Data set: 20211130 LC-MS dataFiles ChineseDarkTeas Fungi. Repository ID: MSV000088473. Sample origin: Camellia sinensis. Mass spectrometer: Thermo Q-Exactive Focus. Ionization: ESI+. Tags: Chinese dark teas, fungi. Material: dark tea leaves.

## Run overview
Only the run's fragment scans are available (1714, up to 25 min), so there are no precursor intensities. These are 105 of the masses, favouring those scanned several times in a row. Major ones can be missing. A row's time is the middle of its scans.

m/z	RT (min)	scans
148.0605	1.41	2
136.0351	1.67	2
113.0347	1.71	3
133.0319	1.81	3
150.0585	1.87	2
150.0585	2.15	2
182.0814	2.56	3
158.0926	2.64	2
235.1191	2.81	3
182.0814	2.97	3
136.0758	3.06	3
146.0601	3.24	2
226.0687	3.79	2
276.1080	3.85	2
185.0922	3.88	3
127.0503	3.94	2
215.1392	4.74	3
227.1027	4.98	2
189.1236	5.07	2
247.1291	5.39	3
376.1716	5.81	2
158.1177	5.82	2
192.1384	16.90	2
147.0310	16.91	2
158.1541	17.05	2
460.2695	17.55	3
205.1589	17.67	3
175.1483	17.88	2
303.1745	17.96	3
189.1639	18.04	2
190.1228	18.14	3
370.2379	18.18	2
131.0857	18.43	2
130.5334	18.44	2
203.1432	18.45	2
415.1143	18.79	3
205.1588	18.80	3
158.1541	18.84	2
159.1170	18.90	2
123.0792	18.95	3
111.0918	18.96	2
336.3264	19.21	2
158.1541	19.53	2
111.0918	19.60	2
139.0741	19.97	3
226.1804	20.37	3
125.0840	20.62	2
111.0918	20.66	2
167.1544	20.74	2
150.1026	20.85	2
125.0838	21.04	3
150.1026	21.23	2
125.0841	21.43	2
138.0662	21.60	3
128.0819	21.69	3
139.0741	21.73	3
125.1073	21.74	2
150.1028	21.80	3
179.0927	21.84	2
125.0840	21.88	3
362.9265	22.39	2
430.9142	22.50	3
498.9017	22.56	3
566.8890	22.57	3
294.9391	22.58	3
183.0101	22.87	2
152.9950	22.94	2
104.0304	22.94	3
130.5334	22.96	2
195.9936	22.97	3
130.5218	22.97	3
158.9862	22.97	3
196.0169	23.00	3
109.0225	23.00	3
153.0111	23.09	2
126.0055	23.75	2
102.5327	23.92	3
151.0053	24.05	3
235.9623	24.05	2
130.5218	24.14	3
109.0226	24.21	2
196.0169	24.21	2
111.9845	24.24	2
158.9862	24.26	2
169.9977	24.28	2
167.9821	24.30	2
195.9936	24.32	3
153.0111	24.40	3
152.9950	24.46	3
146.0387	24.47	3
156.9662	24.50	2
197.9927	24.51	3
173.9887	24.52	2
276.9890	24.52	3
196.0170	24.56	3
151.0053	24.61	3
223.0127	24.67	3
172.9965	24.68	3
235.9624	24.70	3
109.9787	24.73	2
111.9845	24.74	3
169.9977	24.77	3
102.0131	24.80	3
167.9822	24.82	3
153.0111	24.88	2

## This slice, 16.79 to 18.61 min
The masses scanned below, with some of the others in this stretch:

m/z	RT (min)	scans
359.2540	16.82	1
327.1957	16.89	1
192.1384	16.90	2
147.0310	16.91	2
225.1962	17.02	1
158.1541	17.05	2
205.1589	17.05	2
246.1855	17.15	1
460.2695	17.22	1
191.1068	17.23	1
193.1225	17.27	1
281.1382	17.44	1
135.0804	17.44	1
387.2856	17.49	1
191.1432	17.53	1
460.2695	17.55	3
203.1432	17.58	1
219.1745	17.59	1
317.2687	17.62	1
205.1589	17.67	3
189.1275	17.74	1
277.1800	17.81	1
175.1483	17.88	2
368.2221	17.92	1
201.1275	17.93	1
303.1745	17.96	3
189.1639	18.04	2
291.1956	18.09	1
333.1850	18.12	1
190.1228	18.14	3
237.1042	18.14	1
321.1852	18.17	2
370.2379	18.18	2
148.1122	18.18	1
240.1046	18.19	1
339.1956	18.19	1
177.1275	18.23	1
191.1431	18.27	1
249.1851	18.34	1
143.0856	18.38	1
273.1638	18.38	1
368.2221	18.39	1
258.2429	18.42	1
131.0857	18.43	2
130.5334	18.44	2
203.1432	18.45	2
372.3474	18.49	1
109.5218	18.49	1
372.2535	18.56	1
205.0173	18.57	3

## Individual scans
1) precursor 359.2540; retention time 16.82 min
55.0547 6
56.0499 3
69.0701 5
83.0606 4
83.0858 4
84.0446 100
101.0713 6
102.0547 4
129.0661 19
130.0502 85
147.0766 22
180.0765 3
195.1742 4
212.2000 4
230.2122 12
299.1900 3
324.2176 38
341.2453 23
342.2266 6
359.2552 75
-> C18H35N2O5+; most likely C18H34N2O5 as [M+H]+. No structure assigned. Confidence 0.97. Class: Carboxylic acids and derivatives.
Peak formulas, by exact mass:
359.2552 C18H35N2O5+ (precursor)
324.2176 C18H30NO4+
230.2122 C13H28NO2+
147.0766 C5H11N2O3+
130.0502 C5H8NO3+
129.0661 C5H9N2O2+
102.0547 C4H8NO2+
101.0713 C4H9N2O+
84.0446 C4H6NO+
83.0858 C6H11+
69.0701 C5H9+
55.0547 C4H7+

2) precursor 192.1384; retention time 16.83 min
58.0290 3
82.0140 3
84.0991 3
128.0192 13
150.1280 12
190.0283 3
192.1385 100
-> C12H18NO+; most likely C12H17NO as [M+H]+. No structure assigned.

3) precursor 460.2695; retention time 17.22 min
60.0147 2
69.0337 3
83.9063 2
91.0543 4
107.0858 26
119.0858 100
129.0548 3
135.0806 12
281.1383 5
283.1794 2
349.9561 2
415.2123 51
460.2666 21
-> Tentative composition C26H38NO6+. A better scan would help confirm this. Confidence 0.72.
Peak formulas, by exact mass:
460.2666 C26H38NO6+ (precursor)
415.2123 C24H31O6+
281.1383 C15H21O5+
135.0806 C9H11O+
119.0858 C9H11+
107.0858 C8H11+

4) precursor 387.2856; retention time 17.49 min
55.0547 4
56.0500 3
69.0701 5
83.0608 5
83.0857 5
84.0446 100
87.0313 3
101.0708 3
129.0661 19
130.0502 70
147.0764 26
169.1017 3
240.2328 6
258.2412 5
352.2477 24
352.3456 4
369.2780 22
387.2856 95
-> C20H39N2O5+; most likely C20H38N2O5 as [M+H]+. No structure assigned. Confidence 0.97. Class: Carboxylic acids and derivatives.
Peak formulas, by exact mass:
387.2856 C20H39N2O5+ (precursor)
240.2328 C15H30NO+
147.0764 C5H11N2O3+
130.0502 C5H8NO3+
129.0661 C5H9N2O2+
84.0446 C4H6NO+
83.0857 C6H11+
83.0608 C4H7N2+
69.0701 C5H9+
55.0547 C4H7+

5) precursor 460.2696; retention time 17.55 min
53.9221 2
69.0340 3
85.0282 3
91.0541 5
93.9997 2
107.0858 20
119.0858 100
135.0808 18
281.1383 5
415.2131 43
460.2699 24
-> Tentative composition C26H38NO6+. A better scan would help confirm this. Confidence 0.71.
Peak formulas, by exact mass:
460.2699 C26H38NO6+ (precursor)
415.2131 C24H31O6+
281.1383 C15H21O5+
135.0808 C9H11O+
119.0858 C9H11+
107.0858 C8H11+
91.0541 C7H7+

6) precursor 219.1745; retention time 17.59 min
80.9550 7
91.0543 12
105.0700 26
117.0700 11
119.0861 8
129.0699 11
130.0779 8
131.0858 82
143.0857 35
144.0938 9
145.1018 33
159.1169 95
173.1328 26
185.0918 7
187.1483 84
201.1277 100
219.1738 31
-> Composition C15H23O+; not identified further. Confidence 1.00.
Peak formulas, by exact mass:
219.1738 C15H23O+ (precursor)
187.1483 C14H19+
173.1328 C13H17+
159.1169 C12H15+
145.1018 C11H13+
131.0858 C10H11+
119.0861 C9H11+
117.0700 C9H9+
105.0700 C8H9+
91.0543 C7H7+

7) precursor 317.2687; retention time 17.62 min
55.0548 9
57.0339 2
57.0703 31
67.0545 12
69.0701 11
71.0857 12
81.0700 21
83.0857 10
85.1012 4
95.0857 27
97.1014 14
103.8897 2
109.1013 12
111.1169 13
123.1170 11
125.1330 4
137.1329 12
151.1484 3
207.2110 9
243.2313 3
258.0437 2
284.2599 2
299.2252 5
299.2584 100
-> Tentatively the lipid MG 15:0 (C18H36O4, [M+H]+). Confidence 0.66.
Peak formulas, by exact mass:
299.2584 C18H35O3+
207.2110 C15H27+
137.1329 C10H17+
125.1330 C9H17+
123.1170 C9H15+
111.1169 C8H15+
109.1013 C8H13+
97.1014 C7H13+
95.0857 C7H11+
85.1012 C6H13+
83.0857 C6H11+
81.0700 C6H9+
71.0857 C5H11+
69.0701 C5H9+
67.0545 C5H7+
57.0703 C4H9+
55.0548 C4H7+

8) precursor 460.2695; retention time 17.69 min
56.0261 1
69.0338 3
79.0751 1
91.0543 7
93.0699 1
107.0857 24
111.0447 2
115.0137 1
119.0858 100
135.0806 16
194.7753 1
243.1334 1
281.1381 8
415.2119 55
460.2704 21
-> Precursor loses C2H7N to 415.2119. Fragments with one fitting formula: 135.0806 C9H11O+, 119.0858 C9H11+, 107.0857 C8H11+, 91.0543 C7H7+.

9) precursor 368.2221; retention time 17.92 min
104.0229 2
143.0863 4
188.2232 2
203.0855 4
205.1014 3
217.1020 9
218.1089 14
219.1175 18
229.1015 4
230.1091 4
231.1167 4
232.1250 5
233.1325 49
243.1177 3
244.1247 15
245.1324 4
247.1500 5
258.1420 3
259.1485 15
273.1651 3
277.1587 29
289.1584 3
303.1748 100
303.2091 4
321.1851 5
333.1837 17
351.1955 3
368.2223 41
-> Tentative composition C23H30NO3+. Confidence 0.73.
Peak formulas, by exact mass:
368.2223 C23H30NO3+ (precursor)
321.1851 C22H25O2+
303.1748 C22H23O+
277.1587 C20H21O+
259.1485 C20H19+
233.1325 C18H17+
219.1175 C17H15+
218.1089 C17H14+•

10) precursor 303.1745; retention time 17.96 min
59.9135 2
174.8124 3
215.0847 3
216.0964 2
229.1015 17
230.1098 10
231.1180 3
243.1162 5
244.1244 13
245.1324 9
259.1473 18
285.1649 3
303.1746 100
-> Composition C22H23O+; not identified further. Confidence 0.98.
Peak formulas, by exact mass:
303.1746 C22H23O+ (precursor)
285.1649 C22H21+
245.1324 C19H17+
244.1244 C19H16+•
231.1180 C18H15+
230.1098 C18H14+•
229.1015 C18H13+

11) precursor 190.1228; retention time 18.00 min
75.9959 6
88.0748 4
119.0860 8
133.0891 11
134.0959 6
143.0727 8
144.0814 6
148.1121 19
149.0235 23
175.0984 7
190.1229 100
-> Composition C12H16NO+; not identified further. Confidence 0.99.
Peak formulas, by exact mass:
190.1229 C12H16NO+ (precursor)
148.1121 C10H14N+
144.0814 C10H10N+
143.0727 C10H9N+•
134.0959 C9H12N+
133.0891 C9H11N+•
119.0860 C9H11+

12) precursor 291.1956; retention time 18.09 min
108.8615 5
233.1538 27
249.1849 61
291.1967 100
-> Composition C18H27O3+; not identified further. Confidence 0.98.
Peak formulas, by exact mass:
291.1967 C18H27O3+ (precursor)
249.1849 C16H25O2+
233.1538 C15H21O2+

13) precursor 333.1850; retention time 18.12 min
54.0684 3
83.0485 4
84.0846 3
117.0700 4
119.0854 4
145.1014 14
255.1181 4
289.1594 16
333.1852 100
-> Composition C23H25O2+; not identified further. Confidence 0.97.
Peak formulas, by exact mass:
333.1852 C23H25O2+ (precursor)
289.1594 C21H21O+
255.1181 C20H15+
145.1014 C11H13+
119.0854 C9H11+
117.0700 C9H9+
83.0485 C5H7O+

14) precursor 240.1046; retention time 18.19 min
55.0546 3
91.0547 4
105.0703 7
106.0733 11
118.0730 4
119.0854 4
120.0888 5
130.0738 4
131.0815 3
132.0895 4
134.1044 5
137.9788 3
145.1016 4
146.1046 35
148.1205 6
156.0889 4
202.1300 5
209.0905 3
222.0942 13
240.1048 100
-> Precursor loses H2O to 222.0942. Fragments with one fitting formula: 145.1016 C11H13+, 119.0854 C9H11+, 105.0703 C8H9+, 91.0547 C7H7+, 55.0546 C4H7+.

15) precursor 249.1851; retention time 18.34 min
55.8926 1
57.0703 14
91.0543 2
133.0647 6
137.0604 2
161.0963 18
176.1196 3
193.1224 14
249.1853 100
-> Composition C16H25O2+; not identified further. Confidence 0.99.
Peak formulas, by exact mass:
249.1853 C16H25O2+ (precursor)
193.1224 C12H17O2+
176.1196 C12H16O+•
161.0963 C11H13O+
137.0604 C8H9O2+
133.0647 C9H9O+
91.0543 C7H7+
57.0703 C4H9+

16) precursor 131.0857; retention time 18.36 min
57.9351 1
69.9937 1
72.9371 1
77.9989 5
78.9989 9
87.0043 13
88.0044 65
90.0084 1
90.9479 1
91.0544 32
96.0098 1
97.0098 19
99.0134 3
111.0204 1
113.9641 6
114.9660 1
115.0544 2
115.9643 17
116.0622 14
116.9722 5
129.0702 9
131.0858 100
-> Tentative composition C10H11+.

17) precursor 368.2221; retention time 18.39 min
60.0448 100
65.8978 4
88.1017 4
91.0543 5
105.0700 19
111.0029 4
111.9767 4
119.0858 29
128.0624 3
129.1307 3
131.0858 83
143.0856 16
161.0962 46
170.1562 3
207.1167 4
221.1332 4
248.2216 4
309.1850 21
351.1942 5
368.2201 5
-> Composition C23H30NO3+; not identified further. Confidence 1.00.
Peak formulas, by exact mass:
368.2201 C23H30NO3+ (precursor)
309.1850 C21H25O2+
221.1332 C17H17+
161.0962 C11H13O+
143.0856 C11H11+
131.0858 C10H11+
119.0858 C9H11+
105.0700 C8H9+
91.0543 C7H7+
60.0448 C2H6NO+

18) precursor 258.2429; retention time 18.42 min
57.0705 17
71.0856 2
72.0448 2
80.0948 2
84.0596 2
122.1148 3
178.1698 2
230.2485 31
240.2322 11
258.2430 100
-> C15H32NO2+; most likely C15H31NO2 as [M+H]+. No structure assigned. Confidence 0.89.
Peak formulas, by exact mass:
258.2430 C15H32NO2+ (precursor)
240.2322 C15H30NO+
230.2485 C14H32NO+
72.0448 C3H6NO+
71.0856 C5H11+
57.0705 C4H9+
Structure candidates for C15H31NO2 [M+H]+, most likely first:
CCCCCCCCCCCCN(C=O)CCO (in silico) 20%
other 80%

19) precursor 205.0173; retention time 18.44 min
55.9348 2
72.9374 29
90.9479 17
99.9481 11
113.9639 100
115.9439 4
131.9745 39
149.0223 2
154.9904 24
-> Likely inorganic or metal-containing ion. Confidence 0.80.

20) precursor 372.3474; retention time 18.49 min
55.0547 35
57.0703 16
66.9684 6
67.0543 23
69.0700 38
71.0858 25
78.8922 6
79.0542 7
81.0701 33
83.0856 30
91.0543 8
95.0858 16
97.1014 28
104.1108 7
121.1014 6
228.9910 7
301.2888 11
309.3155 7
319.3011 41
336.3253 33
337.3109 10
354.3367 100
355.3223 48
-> C22H46NO3+; most likely C22H45NO3 as [M+H]+. No structure assigned. Confidence 0.89.
Peak formulas, by exact mass:
355.3223 C22H43O3+
354.3367 C22H44NO2+
337.3109 C22H41O2+
319.3011 C22H39O+
309.3155 C21H41O+
301.2888 C22H37+
121.1014 C9H13+
97.1014 C7H13+
95.0858 C7H11+
91.0543 C7H7+
83.0856 C6H11+
81.0701 C6H9+
79.0542 C6H7+
71.0858 C5H11+
69.0700 C5H9+
67.0543 C5H7+
57.0703 C4H9+
55.0547 C4H7+

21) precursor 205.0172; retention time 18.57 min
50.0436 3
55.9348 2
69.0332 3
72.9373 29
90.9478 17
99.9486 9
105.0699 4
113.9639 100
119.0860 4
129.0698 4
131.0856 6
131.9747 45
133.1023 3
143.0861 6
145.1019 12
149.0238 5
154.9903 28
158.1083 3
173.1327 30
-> Likely inorganic or metal-containing ion. Confidence 0.80.

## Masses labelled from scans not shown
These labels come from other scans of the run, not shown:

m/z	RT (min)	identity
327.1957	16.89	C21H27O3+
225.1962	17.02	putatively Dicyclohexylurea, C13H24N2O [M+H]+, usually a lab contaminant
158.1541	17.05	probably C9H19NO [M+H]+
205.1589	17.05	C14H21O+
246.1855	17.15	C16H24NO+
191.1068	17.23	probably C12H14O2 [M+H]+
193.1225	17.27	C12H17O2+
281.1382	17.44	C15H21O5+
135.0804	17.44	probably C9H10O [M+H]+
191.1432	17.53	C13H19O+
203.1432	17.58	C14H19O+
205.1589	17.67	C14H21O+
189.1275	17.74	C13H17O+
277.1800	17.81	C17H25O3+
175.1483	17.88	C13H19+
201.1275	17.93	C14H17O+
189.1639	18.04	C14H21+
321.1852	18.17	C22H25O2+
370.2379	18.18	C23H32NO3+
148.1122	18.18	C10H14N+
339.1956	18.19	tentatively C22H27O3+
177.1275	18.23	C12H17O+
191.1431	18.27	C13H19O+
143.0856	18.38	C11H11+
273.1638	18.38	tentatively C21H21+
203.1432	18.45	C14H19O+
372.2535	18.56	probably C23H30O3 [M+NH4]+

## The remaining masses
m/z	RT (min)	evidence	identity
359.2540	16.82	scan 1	probably C18H34N2O5 [M+H]+
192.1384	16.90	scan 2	probably C12H17NO [M+H]+
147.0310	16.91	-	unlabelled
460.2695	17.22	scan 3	tentatively C26H38NO6+
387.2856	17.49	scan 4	probably C20H38N2O5 [M+H]+
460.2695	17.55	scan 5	tentatively C26H38NO6+
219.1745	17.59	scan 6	C15H23O+
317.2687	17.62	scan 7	tentatively MG 15:0, C18H36O4 [M+H]+
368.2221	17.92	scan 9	tentatively C23H30NO3+
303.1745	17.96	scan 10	C22H23O+
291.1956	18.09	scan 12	C18H27O3+
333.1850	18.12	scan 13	C23H25O2+
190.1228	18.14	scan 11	C12H16NO+
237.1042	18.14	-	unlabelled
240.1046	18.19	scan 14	unlabelled
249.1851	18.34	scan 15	C16H25O2+
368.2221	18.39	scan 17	C23H30NO3+
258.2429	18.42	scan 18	probably C15H31NO2 [M+H]+
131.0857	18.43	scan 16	tentatively C10H11+
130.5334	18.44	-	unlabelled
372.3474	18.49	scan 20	probably C22H45NO3 [M+H]+
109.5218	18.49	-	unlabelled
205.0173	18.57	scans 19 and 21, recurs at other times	probably an inorganic or metal-containing ion (perhaps background, or a peak's tail)